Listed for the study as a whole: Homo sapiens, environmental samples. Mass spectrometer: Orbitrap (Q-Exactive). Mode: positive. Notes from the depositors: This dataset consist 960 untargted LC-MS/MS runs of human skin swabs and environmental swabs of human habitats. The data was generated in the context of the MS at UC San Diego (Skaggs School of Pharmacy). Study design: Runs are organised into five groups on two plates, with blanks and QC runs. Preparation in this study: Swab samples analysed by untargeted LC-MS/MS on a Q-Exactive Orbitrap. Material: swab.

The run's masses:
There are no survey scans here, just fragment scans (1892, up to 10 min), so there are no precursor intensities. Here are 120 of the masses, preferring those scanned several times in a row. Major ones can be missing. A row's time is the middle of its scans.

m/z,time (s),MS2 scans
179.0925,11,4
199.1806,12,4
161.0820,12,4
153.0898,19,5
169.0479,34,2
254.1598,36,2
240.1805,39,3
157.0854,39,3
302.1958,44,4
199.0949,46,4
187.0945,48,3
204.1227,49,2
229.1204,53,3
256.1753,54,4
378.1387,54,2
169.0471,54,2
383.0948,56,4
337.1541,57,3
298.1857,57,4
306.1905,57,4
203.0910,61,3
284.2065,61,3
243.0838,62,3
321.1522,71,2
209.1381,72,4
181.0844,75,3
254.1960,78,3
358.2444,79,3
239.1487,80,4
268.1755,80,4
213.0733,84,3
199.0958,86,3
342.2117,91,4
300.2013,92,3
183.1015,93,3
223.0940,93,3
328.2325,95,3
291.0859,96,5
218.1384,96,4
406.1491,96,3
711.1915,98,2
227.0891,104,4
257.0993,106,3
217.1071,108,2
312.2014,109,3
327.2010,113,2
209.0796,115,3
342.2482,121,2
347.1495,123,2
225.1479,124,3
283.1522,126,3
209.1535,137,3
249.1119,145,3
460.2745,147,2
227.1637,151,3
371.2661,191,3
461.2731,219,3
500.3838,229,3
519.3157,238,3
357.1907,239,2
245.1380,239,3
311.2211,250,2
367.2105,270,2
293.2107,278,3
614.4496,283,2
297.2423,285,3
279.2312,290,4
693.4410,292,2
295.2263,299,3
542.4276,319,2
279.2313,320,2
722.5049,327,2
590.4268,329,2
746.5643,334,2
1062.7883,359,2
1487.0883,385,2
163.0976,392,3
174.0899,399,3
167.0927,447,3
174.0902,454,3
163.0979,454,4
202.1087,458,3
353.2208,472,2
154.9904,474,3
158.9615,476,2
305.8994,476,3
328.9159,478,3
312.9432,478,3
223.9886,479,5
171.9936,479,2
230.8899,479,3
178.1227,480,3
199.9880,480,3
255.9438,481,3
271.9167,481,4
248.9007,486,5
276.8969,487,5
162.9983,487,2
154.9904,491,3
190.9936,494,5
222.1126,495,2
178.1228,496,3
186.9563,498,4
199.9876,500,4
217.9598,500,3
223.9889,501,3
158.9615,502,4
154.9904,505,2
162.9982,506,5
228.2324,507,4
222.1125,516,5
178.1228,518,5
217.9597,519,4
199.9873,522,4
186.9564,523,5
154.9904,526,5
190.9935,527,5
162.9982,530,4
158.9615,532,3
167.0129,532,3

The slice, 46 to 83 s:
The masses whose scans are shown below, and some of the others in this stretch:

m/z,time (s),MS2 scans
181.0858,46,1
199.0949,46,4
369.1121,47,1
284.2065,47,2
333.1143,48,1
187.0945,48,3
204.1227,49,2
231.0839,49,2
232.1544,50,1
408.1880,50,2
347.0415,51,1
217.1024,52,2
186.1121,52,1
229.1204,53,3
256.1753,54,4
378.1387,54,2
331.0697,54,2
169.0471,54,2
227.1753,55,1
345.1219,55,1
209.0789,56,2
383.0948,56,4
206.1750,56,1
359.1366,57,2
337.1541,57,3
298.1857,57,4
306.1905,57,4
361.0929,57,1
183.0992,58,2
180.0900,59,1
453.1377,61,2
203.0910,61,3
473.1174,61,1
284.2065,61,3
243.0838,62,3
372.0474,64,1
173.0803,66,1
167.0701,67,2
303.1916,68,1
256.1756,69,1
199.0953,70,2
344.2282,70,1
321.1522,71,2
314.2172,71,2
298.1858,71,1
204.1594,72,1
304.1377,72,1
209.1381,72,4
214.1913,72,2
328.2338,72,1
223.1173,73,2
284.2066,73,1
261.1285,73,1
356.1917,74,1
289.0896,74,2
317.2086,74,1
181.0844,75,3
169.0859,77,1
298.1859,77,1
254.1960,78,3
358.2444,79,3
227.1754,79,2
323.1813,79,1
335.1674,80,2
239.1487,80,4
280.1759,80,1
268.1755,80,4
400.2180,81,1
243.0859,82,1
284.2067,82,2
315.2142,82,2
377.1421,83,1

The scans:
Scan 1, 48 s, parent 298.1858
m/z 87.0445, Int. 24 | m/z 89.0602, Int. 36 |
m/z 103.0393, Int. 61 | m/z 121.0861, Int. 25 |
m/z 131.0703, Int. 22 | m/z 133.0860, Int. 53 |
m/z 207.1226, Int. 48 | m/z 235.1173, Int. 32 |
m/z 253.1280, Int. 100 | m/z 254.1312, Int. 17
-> C12H28NO7+; most likely C12H24O7 as [M+NH4]+. No structure assigned. Likely class: Carboxylic acids and derivatives.
Fragment ions:
87.0445: C4H7O2+
89.0602: C4H9O2+
103.0393: C4H7O3+
121.0861: C5H13O3+
131.0703: C6H11O3+
207.1226: C9H19O5+ (loss of C3H9NO2)
235.1173: C10H19O6+
253.1280: C10H21O7+ (loss of C2H7N)
Chance of each structure for C12H24O7 [M+NH4]+:
CCOC(=O)COCCOCCOCCOCCO (0.48)
something else (0.52)

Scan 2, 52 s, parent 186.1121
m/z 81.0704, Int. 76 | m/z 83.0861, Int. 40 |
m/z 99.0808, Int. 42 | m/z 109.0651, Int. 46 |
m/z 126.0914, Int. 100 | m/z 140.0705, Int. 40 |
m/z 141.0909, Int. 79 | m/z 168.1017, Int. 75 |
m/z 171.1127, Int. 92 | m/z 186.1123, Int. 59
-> The ion is C9H16NO3+.
Fragment ions:
81.0704: C6H9+
83.0861: C6H11+
99.0808: C6H11O+ (loss of C3H5NO2)
109.0651: C7H9O+ (loss of C2H7NO2)
126.0914: C7H12NO+ (loss of C2H4O2)
140.0705: C7H10NO2+ (loss of C2H6O)
141.0909: C8H13O2+ (loss of CH3NO)
168.1017: C9H14NO2+ (loss of H2O)
186.1123: precursor

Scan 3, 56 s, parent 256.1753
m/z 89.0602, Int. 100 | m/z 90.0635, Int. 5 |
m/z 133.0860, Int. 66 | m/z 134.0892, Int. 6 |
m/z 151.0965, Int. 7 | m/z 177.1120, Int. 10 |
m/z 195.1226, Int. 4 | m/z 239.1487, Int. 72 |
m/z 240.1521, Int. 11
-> [M+NH4]+ of C10H22O6: pentaethylene glycol, OCCOCCOCCOCCOCCO. Likely class: Organooxygen compounds.
Fragment ions:
89.0602: C4H9O2+ (*CCOCCO)
151.0965: C6H15O4+ (*OCCOCCOCCO)
195.1226: C8H19O5+ (*OCCOCCOCCOCCO)
239.1487: C10H23O6+ (loss of NH3)
Chance of each structure for C10H22O6 [M+NH4]+:
pentaethylene glycol, OCCOCCOCCOCCOCCO (0.91)
something else (0.09)

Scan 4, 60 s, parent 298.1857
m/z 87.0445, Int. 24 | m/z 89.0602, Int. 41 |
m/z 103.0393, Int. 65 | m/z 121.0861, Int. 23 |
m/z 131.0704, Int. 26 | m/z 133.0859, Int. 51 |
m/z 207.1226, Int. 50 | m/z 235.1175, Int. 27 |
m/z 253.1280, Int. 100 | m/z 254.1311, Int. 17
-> C12H28NO7+; most likely C12H24O7 as [M+NH4]+. No structure assigned. Likely class: Carboxylic acids and derivatives.
Fragment ions:
87.0445: C4H7O2+
89.0602: C4H9O2+
103.0393: C4H7O3+
121.0861: C5H13O3+
131.0704: C6H11O3+
207.1226: C9H19O5+ (loss of C3H9NO2)
235.1175: C10H19O6+
253.1280: C10H21O7+ (loss of C2H7N)
Chance of each structure for C12H24O7 [M+NH4]+:
CCOC(=O)COCCOCCOCCOCCO (0.48)
something else (0.52)

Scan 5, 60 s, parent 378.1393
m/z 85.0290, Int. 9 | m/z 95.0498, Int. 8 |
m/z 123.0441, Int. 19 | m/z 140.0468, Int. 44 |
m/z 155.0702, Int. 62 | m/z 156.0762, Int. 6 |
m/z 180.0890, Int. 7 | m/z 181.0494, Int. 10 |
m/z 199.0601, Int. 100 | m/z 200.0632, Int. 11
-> [M+NH4]+ of C15H20O10: Glucosyringic acid, COc1cc(C(=O)O)cc(OC)c1OC1OC(CO)C(O)C(O)C1O, or an isomer much like it. Likely class: Tannins.
Fragment ions:
85.0290: C4H5O2+
95.0498: C6H7O+
123.0441: C7H7O2+
140.0468: C7H8O3+•
155.0702: C8H11O3+
181.0494: C9H9O4+
199.0601: C9H11O5+
Chance of each structure for C15H20O10 [M+NH4]+:
Glucosyringic acid, COc1cc(C(=O)O)cc(OC)c1OC1OC(CO)C(O)C(O)C1O (0.40)
Benzoic acid + 1O, 2MeO, O-Hex, COc1cc(C(=O)OC2OC(CO)C(O)C(O)C2O)cc(OC)c1O (0.12)
something else (0.48)

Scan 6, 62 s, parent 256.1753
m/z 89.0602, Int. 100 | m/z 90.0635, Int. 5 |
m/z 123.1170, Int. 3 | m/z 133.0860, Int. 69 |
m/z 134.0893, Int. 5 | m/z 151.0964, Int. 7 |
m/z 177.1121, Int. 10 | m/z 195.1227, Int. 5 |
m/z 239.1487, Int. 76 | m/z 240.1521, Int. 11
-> [M+NH4]+ of C10H22O6: pentaethylene glycol, OCCOCCOCCOCCOCCO. Likely class: Organooxygen compounds.
Fragment ions:
89.0602: C4H9O2+ (*CCOCCO)
151.0964: C6H15O4+ (*OCCOCCOCCO)
195.1227: C8H19O5+ (*OCCOCCOCCOCCO)
239.1487: C10H23O6+ (loss of NH3)
Chance of each structure for C10H22O6 [M+NH4]+:
pentaethylene glycol, OCCOCCOCCOCCOCCO (0.91)
something else (0.09)

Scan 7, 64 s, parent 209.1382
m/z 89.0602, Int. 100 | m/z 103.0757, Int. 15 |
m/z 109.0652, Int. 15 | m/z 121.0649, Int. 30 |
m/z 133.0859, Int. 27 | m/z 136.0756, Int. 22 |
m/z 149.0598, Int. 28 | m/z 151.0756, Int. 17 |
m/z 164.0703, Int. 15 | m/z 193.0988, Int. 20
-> C9H21O5+; most likely C9H20O5 as [M+H]+. No structure assigned.
Fragment ions:
89.0602: C4H9O2+
103.0757: C5H11O2+
109.0652: C7H9O+
121.0649: C8H9O+
Chance of each structure for C9H20O5 [M+H]+:
COCCOCCOCCOCCO (0.23)
3-[2-[2-(2-hydroxyethoxy)ethoxy]ethoxy]propan-1-ol, OCCCOCCOCCOCCO (in silico) (0.03)
something else (0.74)

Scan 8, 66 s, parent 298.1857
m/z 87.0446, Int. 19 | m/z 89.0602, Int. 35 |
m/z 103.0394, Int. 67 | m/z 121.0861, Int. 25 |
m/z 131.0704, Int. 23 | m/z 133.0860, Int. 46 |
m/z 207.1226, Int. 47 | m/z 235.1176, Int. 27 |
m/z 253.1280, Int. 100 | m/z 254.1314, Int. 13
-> C12H28NO7+; most likely C12H24O7 as [M+NH4]+. No structure assigned. Likely class: Carboxylic acids and derivatives.
Fragment ions:
87.0446: C4H7O2+
89.0602: C4H9O2+
103.0394: C4H7O3+
121.0861: C5H13O3+
131.0704: C6H11O3+
207.1226: C9H19O5+ (loss of C3H9NO2)
235.1176: C10H19O6+
253.1280: C10H21O7+ (loss of C2H7N)
Chance of each structure for C12H24O7 [M+NH4]+:
CCOC(=O)COCCOCCOCCOCCO (0.48)
something else (0.52)

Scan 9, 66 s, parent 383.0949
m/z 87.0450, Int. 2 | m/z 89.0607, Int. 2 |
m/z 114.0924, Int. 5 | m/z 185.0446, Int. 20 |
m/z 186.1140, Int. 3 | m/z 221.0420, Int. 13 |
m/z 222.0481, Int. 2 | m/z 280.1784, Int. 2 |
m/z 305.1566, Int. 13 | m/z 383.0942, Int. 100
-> Elutes with scan 5, and together they fit one molecule, C15H20O10, as [M+NH4]+ there and [M+Na]+ here. That would make the ion C15H20NaO10+.
Fragment ions:
87.0450: C4H7O2+
89.0607: C4H9O2+
185.0446: C8H9O5+
221.0420: C9H10NaO5+
383.0942: precursor

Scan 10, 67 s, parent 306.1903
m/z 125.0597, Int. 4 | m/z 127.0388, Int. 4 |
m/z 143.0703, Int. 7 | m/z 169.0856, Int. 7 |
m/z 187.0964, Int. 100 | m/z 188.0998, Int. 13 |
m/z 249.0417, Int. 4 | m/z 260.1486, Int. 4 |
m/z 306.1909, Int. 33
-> Best ion formula, uncertain: C12H29NNaO6+. This ion alone may not settle the call.
Fragment ions:
125.0597: C7H9O2+
143.0703: C7H11O3+
169.0856: C9H13O3+
187.0964: C9H15O4+
306.1909: precursor

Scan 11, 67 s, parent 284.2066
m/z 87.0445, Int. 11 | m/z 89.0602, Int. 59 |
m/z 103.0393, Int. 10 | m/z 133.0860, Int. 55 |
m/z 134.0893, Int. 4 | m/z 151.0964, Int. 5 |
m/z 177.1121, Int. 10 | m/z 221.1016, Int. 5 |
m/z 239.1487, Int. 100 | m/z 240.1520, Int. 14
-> [M+NH4]+ of C12H26O6; best candidate, uncertain: 3,6,9,12,15-Pentaoxaheptadecan-1-ol, CCOCCOCCOCCOCCOCCO. Likely class: Organooxygen compounds.
Fragment ions:
87.0445: C4H7O2+
89.0602: C4H9O2+
103.0393: C4H7O3+
151.0964: C6H15O4+
239.1487: C10H23O6+ (loss of C2H7N)
Chance of each structure for C12H26O6 [M+NH4]+:
3,6,9,12,15-Pentaoxaheptadecan-1-ol, CCOCCOCCOCCOCCOCCO (0.54)
something else (0.46)

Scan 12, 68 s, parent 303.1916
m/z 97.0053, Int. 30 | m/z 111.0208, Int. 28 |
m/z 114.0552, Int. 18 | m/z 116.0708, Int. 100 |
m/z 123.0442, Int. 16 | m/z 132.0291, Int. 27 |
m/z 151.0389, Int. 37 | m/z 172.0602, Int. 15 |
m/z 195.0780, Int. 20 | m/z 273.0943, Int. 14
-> C14H27N2O5+; most likely C14H26N2O5 as [M+H]+. No structure assigned. Likely class: Carboxylic acids and derivatives. This scan alone may not settle the call.
Fragment ions:
114.0552: C5H8NO2+
116.0708: C5H10NO2+
123.0442: C7H7O2+
132.0291: C4H6NO4+
151.0389: C8H7O3+
172.0602: C7H10NO4+
Chance of each structure for C14H26N2O5 [M+H]+:
9-[[(1S)-4-amino-1-carboxybutyl]amino]-9-oxononanoic acid, NCCCC(NC(=O)CCCCCCCC(=O)O)C(=O)O (0.23)
something else (0.77)

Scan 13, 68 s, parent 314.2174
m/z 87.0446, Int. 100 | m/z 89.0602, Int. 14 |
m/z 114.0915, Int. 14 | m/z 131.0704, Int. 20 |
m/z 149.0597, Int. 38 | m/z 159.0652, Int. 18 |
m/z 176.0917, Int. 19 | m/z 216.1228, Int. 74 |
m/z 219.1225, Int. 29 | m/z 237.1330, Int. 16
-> Best ion formula, uncertain: C13H32NO7+. This scan alone may not settle the call.
Fragment ions:
87.0446: C4H7O2+
89.0602: C4H9O2+
131.0704: C6H11O3+
149.0597: C9H9O2+
159.0652: C7H11O4+
216.1228: C10H18NO4+
219.1225: C10H19O5+
237.1330: C10H21O6+

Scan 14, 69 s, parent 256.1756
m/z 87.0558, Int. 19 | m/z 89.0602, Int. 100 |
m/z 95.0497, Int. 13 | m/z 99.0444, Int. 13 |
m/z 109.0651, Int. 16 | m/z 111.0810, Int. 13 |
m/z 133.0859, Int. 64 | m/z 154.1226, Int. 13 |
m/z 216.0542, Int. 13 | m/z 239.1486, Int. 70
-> Best ion formula, uncertain: C10H26NO6+.
Fragment ions:
89.0602: C4H9O2+
95.0497: C6H7O+
99.0444: C5H7O2+
109.0651: C7H9O+
111.0810: C7H11O+
154.1226: C9H16NO+
239.1486: C10H23O6+ (loss of NH3)
Chance of each structure for C10H22O6 [M+NH4]+:
pentaethylene glycol, OCCOCCOCCOCCOCCO (0.15)
something else (0.85)

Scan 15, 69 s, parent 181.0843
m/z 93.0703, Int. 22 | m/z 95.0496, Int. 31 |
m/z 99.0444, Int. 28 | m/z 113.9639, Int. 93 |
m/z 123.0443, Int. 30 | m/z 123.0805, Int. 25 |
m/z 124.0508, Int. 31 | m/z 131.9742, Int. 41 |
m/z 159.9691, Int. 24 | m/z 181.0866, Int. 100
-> C10H13O3+; most likely C10H12O3 as [M+H]+. No structure assigned.
Fragment ions:
93.0703: C7H9+ (loss of C3H4O3)
95.0496: C6H7O+ (loss of C4H6O2)
99.0444: C5H7O2+ (loss of C5H6O)
123.0443: C7H7O2+ (loss of C3H6O)
123.0805: C8H11O+ (loss of C2H2O2)
181.0866: precursor

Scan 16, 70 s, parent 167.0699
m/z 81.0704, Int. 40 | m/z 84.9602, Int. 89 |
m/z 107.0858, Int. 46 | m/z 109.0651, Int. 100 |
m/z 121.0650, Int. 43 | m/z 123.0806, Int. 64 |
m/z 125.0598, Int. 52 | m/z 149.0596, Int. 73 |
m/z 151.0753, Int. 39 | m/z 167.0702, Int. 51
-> C9H11O3+; most likely C9H10O3 as [M+H]+. No structure assigned.
Fragment ions:
81.0704: C6H9+ (loss of C3H2O3)
109.0651: C7H9O+ (loss of C2H2O2)
121.0650: C8H9O+ (loss of CH2O2)
123.0806: C8H11O+ (loss of CO2)
125.0598: C7H9O2+ (loss of C2H2O)
149.0596: C9H9O2+ (loss of H2O)
167.0702: precursor
Chance of each structure for C9H10O3 [M+H]+:
3-phenyllactic acid, O=C(O)C(O)Cc1ccccc1 (0.06)
3-[5-(hydroxymethyl)furan-2-yl]-2-methylprop-2-enal, CC(C=O)=Cc1ccc(CO)o1 (0.04)
something else (0.90)

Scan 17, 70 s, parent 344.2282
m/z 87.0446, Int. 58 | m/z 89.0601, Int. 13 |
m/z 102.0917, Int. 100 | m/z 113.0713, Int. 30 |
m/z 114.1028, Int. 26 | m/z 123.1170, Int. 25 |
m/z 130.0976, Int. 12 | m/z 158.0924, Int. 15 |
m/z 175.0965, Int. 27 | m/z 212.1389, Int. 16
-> The ion is C14H34NO8+. Likely class: Organooxygen compounds. This scan alone may not settle the call.
Fragment ions:
87.0446: C4H7O2+
89.0601: C4H9O2+
123.1170: C9H15+
175.0965: C8H15O4+

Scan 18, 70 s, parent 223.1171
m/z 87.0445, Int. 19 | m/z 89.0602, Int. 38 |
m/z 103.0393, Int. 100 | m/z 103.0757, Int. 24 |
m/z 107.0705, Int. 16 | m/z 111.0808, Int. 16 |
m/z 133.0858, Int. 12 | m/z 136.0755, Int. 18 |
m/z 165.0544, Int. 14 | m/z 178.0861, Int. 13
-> C9H19O6+; most likely C9H18O6 as [M+H]+. No structure assigned. Likely class: Carboxylic acids and derivatives.
Fragment ions:
87.0445: C4H7O2+
89.0602: C4H9O2+
103.0393: C4H7O3+
103.0757: C5H11O2+
107.0705: C4H11O3+
111.0808: C7H11O+

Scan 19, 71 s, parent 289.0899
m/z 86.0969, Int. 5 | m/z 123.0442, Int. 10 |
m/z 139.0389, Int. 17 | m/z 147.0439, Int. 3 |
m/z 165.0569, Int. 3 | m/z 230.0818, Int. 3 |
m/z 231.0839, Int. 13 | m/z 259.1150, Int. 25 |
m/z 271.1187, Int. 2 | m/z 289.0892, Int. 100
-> By mass alone: 123.0442 C7H7O2+, 86.0969 C5H12N+. Possible markers: 86.0969 (leucine or isoleucine immonium). No formula scored well. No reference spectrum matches.

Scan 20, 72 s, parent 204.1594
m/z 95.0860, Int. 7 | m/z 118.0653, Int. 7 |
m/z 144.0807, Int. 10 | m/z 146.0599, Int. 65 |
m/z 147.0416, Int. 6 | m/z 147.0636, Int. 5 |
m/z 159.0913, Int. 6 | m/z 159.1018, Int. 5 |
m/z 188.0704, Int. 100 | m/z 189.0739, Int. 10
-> Best ion formula, uncertain: C10H22NO3+. This scan alone may not settle the call. Much of the strong signal is not assigned to this ion.

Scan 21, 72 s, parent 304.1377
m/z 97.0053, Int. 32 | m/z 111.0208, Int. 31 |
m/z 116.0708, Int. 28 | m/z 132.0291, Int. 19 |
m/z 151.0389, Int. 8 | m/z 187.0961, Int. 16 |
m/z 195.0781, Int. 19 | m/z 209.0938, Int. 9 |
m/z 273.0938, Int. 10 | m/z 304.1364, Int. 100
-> By mass alone: 116.0708 C5H10NO2+. No formula scored well. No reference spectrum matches.

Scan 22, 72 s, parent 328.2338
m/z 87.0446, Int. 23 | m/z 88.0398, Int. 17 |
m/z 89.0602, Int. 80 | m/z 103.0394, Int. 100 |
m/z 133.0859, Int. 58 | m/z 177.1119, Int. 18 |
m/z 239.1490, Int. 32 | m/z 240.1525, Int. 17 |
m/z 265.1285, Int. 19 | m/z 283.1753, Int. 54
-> C14H34NO7+; most likely C14H30O7 as [M+NH4]+. No structure assigned. Likely class: Organooxygen compounds.
Fragment ions:
87.0446: C4H7O2+
89.0602: C4H9O2+
103.0394: C4H7O3+
239.1490: C10H23O6+ (loss of C4H11NO)
283.1753: C12H27O7+ (loss of C2H7N)
Chance of each structure for C14H30O7 [M+NH4]+:
CCOCCOCCOCCOCCOCCOCCO (0.38)
CCC(O)COCCOCCOCCOCCOCCO (0.04)
something else (0.58)

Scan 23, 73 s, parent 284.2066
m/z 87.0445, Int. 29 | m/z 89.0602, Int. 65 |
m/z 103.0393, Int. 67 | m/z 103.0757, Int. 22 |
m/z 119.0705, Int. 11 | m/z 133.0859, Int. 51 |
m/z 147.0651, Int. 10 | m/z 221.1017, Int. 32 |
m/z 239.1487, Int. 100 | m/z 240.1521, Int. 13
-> C12H30NO6+; most likely C12H26O6 as [M+NH4]+. No structure assigned.
Fragment ions:
87.0445: C4H7O2+
89.0602: C4H9O2+
103.0393: C4H7O3+
103.0757: C5H11O2+
119.0705: C5H11O3+
147.0651: C6H11O4+
239.1487: C10H23O6+ (loss of C2H7N)

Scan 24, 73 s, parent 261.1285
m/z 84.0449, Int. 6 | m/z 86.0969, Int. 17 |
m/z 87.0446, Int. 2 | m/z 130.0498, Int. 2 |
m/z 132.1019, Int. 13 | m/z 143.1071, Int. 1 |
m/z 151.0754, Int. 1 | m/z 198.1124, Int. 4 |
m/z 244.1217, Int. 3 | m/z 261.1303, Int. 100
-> By mass alone: 143.1071 C8H15O2+, 130.0498 C5H8NO3+, 87.0446 C4H7O2+, 86.0969 C5H12N+, 84.0449 C4H6NO+. Possible markers: 86.0969 (leucine or isoleucine immonium), 84.0449 (glutamate or glutamine fragment). No formula scored well. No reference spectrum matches.

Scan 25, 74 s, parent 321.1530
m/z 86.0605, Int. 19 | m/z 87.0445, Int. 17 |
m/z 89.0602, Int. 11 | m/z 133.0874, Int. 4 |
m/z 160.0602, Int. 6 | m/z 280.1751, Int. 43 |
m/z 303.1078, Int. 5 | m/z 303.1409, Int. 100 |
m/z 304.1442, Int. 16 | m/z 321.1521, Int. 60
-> By mass alone: 89.0602 C4H9O2+, 87.0445 C4H7O2+, 86.0605 C4H8NO+. No formula scored well. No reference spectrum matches.

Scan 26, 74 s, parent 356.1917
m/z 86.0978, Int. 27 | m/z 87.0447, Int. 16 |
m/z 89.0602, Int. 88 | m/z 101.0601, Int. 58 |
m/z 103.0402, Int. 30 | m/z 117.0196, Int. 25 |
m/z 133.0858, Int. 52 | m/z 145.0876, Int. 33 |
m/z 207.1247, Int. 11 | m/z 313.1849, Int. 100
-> Best ion formula, uncertain: C14H30NO9+. The call may need more than this one scan.
Fragment ions:
87.0447: C4H7O2+
89.0602: C4H9O2+
101.0601: C5H9O2+
207.1247: C12H17NO2+•
313.1849: C13H29O8+ (loss of HNCO)

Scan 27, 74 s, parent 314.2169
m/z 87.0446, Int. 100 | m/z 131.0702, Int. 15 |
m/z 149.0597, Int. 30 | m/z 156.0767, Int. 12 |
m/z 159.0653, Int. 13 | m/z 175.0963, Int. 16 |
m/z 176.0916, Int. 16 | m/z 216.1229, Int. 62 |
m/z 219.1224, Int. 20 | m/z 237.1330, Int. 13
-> Best ion formula, uncertain: C13H32NO7+. This ion alone may not settle the call.
Fragment ions:
87.0446: C4H7O2+
131.0702: C6H11O3+
149.0597: C9H9O2+
159.0653: C7H11O4+
216.1229: C10H18NO4+
219.1224: C10H19O5+
237.1330: C10H21O6+

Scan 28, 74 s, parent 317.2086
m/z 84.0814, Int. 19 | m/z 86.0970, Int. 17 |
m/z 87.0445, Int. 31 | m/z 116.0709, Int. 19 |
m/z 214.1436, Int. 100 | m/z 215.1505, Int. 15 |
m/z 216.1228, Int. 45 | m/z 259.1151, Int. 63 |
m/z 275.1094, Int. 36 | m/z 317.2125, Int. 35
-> Best ion formula, uncertain: C15H29N2O5+. This scan alone may not settle the call.
Fragment ions:
84.0814: C5H10N+
86.0970: C5H12N+
87.0445: C4H7O2+
116.0709: C5H10NO2+
214.1436: C11H20NO3+
216.1228: C10H18NO4+

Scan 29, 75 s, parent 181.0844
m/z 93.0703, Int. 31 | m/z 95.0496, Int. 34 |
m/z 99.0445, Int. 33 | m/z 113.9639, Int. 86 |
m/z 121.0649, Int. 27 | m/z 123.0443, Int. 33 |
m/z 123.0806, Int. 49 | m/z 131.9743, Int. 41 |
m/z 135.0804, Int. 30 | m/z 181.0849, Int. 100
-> Best ion formula, uncertain: C8H14NaO3+. The call may need more than this one scan.

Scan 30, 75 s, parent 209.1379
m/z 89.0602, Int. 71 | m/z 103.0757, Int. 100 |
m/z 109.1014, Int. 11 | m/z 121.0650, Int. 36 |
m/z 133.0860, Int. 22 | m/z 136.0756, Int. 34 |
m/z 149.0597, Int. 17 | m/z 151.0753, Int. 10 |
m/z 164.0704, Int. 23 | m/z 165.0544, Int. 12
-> C9H21O5+; most likely C9H20O5 as [M+H]+. No structure assigned.
Fragment ions:
89.0602: C4H9O2+
103.0757: C5H11O2+
109.1014: C8H13+
121.0650: C8H9O+
Chance of each structure for C9H20O5 [M+H]+:
COCCOCCOCCOCCO (0.42)
something else (0.58)

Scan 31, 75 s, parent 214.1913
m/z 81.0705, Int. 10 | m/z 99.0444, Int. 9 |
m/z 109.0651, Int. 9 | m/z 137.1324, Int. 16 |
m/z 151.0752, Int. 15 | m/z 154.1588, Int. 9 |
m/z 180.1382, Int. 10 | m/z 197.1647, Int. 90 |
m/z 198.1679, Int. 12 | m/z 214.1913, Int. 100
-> C11H24N3O+; most likely C11H23N3O as [M+H]+. No structure assigned.
Fragment ions:
81.0705: C6H9+
109.0651: C7H9O+
137.1324: C10H17+ (loss of CH7N3O)
154.1588: C10H20N+ (loss of CH4N2O)
197.1647: C11H21N2O+ (loss of NH3)
214.1913: precursor
Chance of each structure for C11H23N3O [M+H]+:
(5-amino-1,3,3-trimethylcyclohexyl)methylurea, CC1(C)CC(N)CC(C)(CNC(N)=O)C1 (0.23)
[3-(aminomethyl)-3,5,5-trimethylcyclohexyl]urea, CC1(C)CC(NC(N)=O)CC(C)(CN)C1 (0.04)
something else (0.73)

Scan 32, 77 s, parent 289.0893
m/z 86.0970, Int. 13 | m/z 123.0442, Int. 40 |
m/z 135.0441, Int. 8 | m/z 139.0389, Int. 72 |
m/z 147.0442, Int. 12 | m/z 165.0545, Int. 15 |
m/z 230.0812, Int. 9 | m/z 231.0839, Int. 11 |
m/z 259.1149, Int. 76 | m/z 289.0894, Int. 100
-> By mass alone: 123.0442 C7H7O2+, 86.0970 C5H12N+. Possible markers: 86.0970 (leucine or isoleucine immonium). No formula scored well. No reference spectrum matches.

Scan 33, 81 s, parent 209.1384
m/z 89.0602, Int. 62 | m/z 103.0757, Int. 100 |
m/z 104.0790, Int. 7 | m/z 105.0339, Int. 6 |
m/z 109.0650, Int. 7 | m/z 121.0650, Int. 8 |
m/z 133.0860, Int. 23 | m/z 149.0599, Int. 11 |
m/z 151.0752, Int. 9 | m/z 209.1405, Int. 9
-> [M+H]+ of C9H20O5; best candidate, uncertain: COCCOCCOCCOCCO.
Fragment ions:
89.0602: C4H9O2+
103.0757: C5H11O2+
109.0650: C7H9O+
121.0650: C8H9O+
209.1405: precursor
Chance of each structure for C9H20O5 [M+H]+:
COCCOCCOCCOCCO (0.54)
something else (0.46)

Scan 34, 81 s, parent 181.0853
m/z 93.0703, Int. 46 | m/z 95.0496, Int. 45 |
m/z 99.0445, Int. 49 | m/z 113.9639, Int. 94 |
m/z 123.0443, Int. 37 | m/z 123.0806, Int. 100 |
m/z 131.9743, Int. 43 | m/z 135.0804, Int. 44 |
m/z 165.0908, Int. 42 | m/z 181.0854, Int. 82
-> Best ion formula, uncertain: C10H13O3+.
Fragment ions:
93.0703: C7H9+ (loss of C3H4O3)
95.0496: C6H7O+ (loss of C4H6O2)
99.0445: C5H7O2+ (loss of C5H6O)
123.0443: C7H7O2+ (loss of C3H6O)
123.0806: C8H11O+ (loss of C2H2O2)
135.0804: C9H11O+ (loss of CH2O2)
181.0854: precursor

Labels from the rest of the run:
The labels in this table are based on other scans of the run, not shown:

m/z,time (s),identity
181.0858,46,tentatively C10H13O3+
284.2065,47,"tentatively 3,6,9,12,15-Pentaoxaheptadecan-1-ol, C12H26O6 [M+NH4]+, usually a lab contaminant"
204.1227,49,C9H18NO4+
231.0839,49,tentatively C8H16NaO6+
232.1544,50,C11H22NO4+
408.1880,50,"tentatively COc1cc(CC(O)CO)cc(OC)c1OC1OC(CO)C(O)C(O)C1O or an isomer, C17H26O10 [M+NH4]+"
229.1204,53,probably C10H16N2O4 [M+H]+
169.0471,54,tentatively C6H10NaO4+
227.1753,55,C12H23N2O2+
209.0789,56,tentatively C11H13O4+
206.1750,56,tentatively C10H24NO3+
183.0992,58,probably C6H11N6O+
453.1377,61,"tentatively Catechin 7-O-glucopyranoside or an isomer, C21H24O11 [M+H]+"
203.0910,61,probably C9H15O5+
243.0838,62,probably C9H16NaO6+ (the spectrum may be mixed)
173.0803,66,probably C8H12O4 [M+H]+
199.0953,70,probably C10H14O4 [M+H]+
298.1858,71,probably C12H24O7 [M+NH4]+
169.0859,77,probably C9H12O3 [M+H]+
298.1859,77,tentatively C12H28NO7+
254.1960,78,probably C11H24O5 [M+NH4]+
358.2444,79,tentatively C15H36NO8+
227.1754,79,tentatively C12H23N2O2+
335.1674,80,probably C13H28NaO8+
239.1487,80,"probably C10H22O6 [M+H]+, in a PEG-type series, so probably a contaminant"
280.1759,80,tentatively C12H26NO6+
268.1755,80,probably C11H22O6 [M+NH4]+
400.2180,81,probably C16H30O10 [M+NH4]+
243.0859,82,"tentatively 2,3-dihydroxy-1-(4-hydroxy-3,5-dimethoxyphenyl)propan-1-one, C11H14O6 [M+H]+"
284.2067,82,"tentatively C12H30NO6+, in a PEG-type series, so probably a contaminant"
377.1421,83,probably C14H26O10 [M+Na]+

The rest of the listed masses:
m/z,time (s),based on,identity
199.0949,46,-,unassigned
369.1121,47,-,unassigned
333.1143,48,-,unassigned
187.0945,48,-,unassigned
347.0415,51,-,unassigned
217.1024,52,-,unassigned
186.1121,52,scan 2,C9H16NO3+
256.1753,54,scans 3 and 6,"pentaethylene glycol, C10H22O6 [M+NH4]+, usually a lab contaminant"
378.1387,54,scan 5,"Glucosyringic acid or an isomer, C15H20O10 [M+NH4]+"
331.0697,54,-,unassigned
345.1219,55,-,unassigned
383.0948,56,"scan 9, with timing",probably [M+Na]+ of the molecule that gives 378.1387 (Glucosyringic acid or an isomer)
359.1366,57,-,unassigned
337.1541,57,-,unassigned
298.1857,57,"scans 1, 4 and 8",probably C12H24O7 [M+NH4]+
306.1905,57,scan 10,tentatively C12H29NNaO6+
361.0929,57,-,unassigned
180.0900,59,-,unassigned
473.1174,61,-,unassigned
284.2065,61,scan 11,"tentatively 3,6,9,12,15-Pentaoxaheptadecan-1-ol, C12H26O6 [M+NH4]+, usually a lab contaminant"
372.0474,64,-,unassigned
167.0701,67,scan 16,probably C9H10O3 [M+H]+
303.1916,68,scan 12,probably C14H26N2O5 [M+H]+
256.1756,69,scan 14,tentatively C10H26NO6+
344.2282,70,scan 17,probably C14H34NO8+
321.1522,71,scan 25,unassigned
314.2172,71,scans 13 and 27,tentatively C13H32NO7+
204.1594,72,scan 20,tentatively C10H22NO3+ (the spectrum may be mixed)
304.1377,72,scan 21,unassigned
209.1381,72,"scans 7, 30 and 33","tentatively COCCOCCOCCOCCO, C9H20O5 [M+H]+, usually a lab contaminant"
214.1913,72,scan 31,probably C11H23N3O [M+H]+
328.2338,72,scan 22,"probably C14H30O7 [M+NH4]+, in a PEG-type series, so probably a contaminant"
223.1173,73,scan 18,probably C9H18O6 [M+H]+
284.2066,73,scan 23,"probably C12H26O6 [M+NH4]+, in a PEG-type series, so probably a contaminant"
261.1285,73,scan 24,unassigned
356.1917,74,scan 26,tentatively C14H30NO9+
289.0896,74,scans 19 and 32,unassigned
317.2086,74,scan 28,tentatively C15H29N2O5+
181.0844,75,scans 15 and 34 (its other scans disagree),probably C10H12O3 [M+H]+
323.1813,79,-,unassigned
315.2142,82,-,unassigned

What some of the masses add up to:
- At 54 s, 2 masses probably come from one molecule, Glucosyringic acid or an isomer (C15H20O10): 378.1387 [M+NH4]+ and 383.0948 [M+Na]+.